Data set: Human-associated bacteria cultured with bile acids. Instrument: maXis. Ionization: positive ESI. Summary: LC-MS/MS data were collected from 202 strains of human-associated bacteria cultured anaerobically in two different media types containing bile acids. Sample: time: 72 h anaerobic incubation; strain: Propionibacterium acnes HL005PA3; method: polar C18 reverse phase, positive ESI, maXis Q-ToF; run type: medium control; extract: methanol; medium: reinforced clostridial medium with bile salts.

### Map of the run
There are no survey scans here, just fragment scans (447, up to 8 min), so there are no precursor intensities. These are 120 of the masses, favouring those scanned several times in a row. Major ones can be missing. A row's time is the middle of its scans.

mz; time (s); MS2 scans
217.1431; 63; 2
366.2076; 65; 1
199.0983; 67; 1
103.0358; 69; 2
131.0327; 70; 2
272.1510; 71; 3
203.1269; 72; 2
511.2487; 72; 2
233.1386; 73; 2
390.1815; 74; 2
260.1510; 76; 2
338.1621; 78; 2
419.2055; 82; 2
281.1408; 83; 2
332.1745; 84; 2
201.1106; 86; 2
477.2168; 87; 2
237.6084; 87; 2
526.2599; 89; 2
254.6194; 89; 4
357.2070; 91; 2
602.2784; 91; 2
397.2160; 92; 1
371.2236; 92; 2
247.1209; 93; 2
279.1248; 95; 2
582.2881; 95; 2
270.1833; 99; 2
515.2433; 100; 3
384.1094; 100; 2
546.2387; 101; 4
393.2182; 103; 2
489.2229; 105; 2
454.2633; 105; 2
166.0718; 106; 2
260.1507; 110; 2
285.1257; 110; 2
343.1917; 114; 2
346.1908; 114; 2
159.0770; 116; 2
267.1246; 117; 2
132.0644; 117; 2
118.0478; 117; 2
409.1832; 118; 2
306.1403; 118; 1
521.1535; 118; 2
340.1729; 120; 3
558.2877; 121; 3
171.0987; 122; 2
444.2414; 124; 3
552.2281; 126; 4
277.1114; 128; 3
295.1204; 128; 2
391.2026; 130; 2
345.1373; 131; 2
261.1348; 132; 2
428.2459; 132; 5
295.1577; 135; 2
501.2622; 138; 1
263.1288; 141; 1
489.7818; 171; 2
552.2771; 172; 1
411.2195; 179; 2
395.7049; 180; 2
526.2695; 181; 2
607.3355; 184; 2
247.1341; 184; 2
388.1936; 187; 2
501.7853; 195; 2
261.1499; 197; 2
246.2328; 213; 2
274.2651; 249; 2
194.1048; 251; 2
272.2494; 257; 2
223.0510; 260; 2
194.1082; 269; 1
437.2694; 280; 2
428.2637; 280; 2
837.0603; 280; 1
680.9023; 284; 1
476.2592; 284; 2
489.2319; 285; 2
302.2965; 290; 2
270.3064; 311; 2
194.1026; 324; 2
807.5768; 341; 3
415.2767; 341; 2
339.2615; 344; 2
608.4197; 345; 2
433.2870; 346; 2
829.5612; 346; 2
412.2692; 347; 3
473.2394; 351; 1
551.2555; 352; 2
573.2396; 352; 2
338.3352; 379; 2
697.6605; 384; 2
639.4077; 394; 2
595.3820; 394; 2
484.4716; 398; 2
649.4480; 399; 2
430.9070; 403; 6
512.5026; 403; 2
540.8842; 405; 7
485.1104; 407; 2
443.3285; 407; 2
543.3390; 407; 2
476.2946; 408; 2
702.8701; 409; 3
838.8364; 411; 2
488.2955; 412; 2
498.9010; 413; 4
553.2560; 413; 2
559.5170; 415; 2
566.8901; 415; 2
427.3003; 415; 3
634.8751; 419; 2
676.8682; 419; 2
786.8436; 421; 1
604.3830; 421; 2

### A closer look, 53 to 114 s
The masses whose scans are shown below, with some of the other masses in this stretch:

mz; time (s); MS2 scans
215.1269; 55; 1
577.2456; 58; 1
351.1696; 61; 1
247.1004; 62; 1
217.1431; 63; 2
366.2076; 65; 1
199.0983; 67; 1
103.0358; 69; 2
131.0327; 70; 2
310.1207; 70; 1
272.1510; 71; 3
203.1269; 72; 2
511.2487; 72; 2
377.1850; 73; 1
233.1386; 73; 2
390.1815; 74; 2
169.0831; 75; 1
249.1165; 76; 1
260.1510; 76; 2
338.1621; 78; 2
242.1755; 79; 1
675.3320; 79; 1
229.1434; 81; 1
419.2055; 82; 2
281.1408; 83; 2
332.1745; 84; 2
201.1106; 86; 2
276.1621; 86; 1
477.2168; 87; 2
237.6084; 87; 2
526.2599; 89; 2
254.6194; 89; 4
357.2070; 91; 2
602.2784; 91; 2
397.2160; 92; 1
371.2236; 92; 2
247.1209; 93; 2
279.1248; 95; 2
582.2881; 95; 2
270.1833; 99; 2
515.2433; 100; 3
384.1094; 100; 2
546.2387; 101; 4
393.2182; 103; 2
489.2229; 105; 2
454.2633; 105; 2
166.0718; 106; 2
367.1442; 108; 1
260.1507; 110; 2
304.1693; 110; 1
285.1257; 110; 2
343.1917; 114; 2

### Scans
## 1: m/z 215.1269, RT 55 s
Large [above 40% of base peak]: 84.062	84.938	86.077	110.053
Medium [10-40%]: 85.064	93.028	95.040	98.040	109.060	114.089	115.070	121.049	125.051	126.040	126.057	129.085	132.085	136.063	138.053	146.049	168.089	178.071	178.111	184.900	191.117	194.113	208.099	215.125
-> No confident formula. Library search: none.

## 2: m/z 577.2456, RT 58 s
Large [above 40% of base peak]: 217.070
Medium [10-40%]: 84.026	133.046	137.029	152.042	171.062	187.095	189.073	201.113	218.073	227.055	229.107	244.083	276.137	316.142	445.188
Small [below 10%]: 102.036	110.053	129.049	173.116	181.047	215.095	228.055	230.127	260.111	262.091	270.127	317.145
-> Likely formula C22H36N6O12 ([M+H]+, ion C22H37N6O12+). This scan alone may not settle the call.
Fragment ions:
  217.070 C9H13O6+
  227.055 C10H11O6+
  262.091 C10H16NO7+
  445.188 C13H29N6O11+

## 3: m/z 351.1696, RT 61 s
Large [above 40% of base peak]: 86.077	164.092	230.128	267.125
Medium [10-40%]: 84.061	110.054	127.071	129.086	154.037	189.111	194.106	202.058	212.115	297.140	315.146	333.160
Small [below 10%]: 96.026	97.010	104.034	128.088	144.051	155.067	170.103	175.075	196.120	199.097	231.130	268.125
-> Mass differences fit H2O to 333.160. Small ions: 104.034 C3H6NO3+. No confident formula. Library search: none.

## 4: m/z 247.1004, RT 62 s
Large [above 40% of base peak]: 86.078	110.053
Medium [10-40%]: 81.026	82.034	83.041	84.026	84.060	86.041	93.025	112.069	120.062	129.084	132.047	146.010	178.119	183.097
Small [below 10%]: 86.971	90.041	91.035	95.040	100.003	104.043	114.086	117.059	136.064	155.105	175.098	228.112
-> No confident formula. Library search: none.

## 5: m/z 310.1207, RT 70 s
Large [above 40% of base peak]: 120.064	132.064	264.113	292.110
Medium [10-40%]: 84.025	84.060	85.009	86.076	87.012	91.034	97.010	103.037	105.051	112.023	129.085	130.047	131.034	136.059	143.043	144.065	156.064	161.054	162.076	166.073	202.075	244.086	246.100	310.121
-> Mass differences fit H2O to 292.110. Small ions: 144.065 C6H10NO3+. No confident formula. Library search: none.

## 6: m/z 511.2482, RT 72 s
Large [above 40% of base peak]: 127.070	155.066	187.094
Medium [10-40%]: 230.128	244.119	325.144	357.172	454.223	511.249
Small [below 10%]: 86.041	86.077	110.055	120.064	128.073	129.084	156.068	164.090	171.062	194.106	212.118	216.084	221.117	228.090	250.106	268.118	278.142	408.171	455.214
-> Best ion formula, uncertain: C22H35N6O8+. This scan alone may not settle the call.
Fragment ions:
  155.066 C3H11N2O5+
  212.118 C13H14N3+
  221.117 C13H17O3+
  230.128 C13H16N3O+
  455.214 C20H31N4O8+ loss of C2H4N2
  511.249 precursor
Chance of each structure for C22H34N6O8 [M+H]+:
  CC(NC(=O)C1CCCN1C(=O)CNC(=O)C1CC(O)CN1C(=O)C1CCCN1C(=O)CN)C(=O)O, p=0.24
  other, p=0.76

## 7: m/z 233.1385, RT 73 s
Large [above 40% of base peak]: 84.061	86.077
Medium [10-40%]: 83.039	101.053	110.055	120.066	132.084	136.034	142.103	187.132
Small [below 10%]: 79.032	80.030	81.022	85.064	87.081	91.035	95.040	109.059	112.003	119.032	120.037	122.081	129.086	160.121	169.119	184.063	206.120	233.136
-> Mass differences fit CH2O2 to 187.132. No confident formula. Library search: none.

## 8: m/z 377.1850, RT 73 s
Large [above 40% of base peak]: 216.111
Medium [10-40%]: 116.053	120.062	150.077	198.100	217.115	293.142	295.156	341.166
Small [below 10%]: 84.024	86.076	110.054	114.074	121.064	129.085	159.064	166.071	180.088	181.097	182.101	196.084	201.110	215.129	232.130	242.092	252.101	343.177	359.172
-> Candidate ion formulas, none certain: C15H29N4O5S+, score 0.11. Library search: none.

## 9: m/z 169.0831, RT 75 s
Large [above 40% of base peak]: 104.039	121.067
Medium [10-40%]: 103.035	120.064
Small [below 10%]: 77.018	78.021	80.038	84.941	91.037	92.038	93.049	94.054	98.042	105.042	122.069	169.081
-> Best ion formula, uncertain: C5H9N6O+. Another ion of the same compound would help confirm this. Some main peaks are unassigned, so the spectrum may be mixed.

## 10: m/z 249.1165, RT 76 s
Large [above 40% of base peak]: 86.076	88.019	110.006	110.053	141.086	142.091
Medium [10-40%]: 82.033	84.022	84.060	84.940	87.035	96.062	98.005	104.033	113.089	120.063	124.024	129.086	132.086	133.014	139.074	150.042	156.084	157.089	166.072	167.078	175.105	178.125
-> No confident formula. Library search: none.

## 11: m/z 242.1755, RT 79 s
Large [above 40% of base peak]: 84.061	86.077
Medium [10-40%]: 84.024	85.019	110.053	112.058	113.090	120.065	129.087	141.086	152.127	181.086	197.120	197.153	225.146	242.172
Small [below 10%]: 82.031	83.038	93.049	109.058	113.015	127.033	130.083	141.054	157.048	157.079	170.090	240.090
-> Best ion formula, uncertain: C13H24NO3+. Some main peaks are unassigned, so the spectrum may be mixed.

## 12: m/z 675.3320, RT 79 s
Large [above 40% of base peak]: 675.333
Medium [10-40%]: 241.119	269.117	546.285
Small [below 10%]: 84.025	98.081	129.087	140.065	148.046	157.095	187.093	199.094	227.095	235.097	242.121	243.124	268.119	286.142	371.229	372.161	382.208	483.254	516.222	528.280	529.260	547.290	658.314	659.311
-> Likely formula C27H46N8O12 ([M+H]+, ion C27H47N8O12+). This scan alone may not settle the call.
Fragment ions:
  227.095 C14H13NO2+•
  243.124 C13H15N4O+
  269.117 C17H17O3+
  659.311 C27H45N7O12+•
  675.333 precursor
Chance of each structure for C27H46N8O12 [M+H]+:
  CC(C)CC(NC(=O)C(CCC(=O)O)NC(=O)C(N)CCCN=C(N)N)C(=O)NC(CCC(=O)O)C(=O)NC(CCC(=O)O)C(=O)O, p=0.12
  CCC(C)C(NC(=O)C(CCC(=O)O)NC(=O)C(N)CCCNC(=N)N)C(=O)NC(CCC(=O)O)C(=O)NC(CCC(=O)O)C(=O)O (in silico), p=0.03
  other, p=0.85

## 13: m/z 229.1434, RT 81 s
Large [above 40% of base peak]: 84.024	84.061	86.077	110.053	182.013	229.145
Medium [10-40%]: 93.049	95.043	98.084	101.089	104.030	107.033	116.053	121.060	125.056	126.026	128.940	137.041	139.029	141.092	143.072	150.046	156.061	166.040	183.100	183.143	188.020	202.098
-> Mass differences fit C2H6O to 183.100. Small ions: 141.092 C8H13O2+. No confident formula. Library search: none.

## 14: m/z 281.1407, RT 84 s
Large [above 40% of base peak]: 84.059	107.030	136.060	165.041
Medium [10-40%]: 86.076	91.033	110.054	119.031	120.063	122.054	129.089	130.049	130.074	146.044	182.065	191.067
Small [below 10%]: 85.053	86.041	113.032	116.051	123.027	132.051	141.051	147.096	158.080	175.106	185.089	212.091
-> No confident formula. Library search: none.

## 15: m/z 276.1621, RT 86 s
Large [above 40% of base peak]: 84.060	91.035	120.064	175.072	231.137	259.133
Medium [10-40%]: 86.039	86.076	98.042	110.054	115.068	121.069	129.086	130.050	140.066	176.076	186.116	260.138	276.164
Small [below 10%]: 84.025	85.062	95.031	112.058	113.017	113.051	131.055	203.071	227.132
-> Small ions: 130.050 C5H8NO3+. No confident formula. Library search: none.

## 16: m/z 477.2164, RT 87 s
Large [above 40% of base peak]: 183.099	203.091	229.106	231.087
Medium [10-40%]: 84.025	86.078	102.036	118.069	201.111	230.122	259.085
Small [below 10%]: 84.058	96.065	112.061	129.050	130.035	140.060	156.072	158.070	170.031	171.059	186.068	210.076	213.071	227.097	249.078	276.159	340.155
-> Best ion formula, uncertain: C19H33N4O10+. This scan alone may not settle the call.
Fragment ions:
  158.070 C9H8N3+
  183.099 C5H15N2O5+
  203.091 C9H15O5+
  210.076 C10H12NO4+
  213.071 C5H13N2O7+
  249.078 C14H9N4O+
  259.085 C14H13NO4+•
  276.159 C16H22NO3+

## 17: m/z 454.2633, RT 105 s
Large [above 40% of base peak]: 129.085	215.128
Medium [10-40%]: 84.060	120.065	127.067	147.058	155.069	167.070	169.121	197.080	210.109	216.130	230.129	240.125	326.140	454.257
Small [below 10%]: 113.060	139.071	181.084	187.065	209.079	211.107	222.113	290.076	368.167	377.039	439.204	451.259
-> Small ions: 120.065 C4H10NO3+, 113.060 C6H9O2+. No confident formula. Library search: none.

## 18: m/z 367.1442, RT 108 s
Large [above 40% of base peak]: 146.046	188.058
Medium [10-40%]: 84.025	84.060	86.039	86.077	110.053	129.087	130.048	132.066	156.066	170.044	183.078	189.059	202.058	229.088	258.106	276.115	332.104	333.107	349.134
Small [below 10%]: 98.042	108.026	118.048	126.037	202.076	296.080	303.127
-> Mass differences fit H2O to 349.134. Small ions: 132.066 C5H10NO3+. No confident formula. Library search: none.

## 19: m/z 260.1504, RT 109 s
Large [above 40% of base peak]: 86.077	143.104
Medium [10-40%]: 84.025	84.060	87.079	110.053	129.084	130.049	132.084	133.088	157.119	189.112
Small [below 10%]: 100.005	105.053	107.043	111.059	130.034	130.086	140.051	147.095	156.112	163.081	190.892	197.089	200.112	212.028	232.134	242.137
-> No confident formula. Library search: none.

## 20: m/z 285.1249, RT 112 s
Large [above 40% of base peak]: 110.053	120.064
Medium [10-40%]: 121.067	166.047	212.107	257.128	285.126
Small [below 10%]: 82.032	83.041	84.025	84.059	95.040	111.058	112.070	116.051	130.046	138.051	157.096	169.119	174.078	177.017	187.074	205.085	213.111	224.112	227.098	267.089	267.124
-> Best ion formula, uncertain: C11H22N2NaO3S+. Another ion of the same compound would help confirm this.

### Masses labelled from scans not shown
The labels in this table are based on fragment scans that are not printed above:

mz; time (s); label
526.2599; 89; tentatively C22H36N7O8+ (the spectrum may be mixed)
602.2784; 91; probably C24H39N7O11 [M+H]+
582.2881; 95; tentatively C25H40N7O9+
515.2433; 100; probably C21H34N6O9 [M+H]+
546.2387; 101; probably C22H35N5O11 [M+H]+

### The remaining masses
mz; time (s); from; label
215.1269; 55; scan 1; unknown
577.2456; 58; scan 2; probably C22H36N6O12 [M+H]+
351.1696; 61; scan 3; unknown
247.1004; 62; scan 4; unknown
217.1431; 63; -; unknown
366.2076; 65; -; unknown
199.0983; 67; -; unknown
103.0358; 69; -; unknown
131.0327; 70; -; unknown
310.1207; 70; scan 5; unknown
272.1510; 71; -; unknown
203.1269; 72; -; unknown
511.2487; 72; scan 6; tentatively C22H35N6O8+
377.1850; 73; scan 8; unknown
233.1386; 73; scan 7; unknown
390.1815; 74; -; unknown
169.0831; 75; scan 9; tentatively C5H9N6O+ (the spectrum may be mixed)
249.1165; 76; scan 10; unknown
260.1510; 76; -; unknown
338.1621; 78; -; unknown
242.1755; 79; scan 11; tentatively C13H24NO3+ (the spectrum may be mixed)
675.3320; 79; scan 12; probably C27H46N8O12 [M+H]+
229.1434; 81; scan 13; unknown
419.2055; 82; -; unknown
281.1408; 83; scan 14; unknown
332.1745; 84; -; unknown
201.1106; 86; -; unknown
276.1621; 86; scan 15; unknown
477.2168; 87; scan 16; tentatively C19H33N4O10+
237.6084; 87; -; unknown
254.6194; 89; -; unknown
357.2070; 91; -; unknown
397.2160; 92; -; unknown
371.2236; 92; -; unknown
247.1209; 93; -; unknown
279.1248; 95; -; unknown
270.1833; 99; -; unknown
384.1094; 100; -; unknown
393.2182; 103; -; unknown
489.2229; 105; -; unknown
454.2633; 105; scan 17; unknown
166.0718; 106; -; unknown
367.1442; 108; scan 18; unknown
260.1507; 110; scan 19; unknown
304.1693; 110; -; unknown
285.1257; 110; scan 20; tentatively C11H22N2NaO3S+
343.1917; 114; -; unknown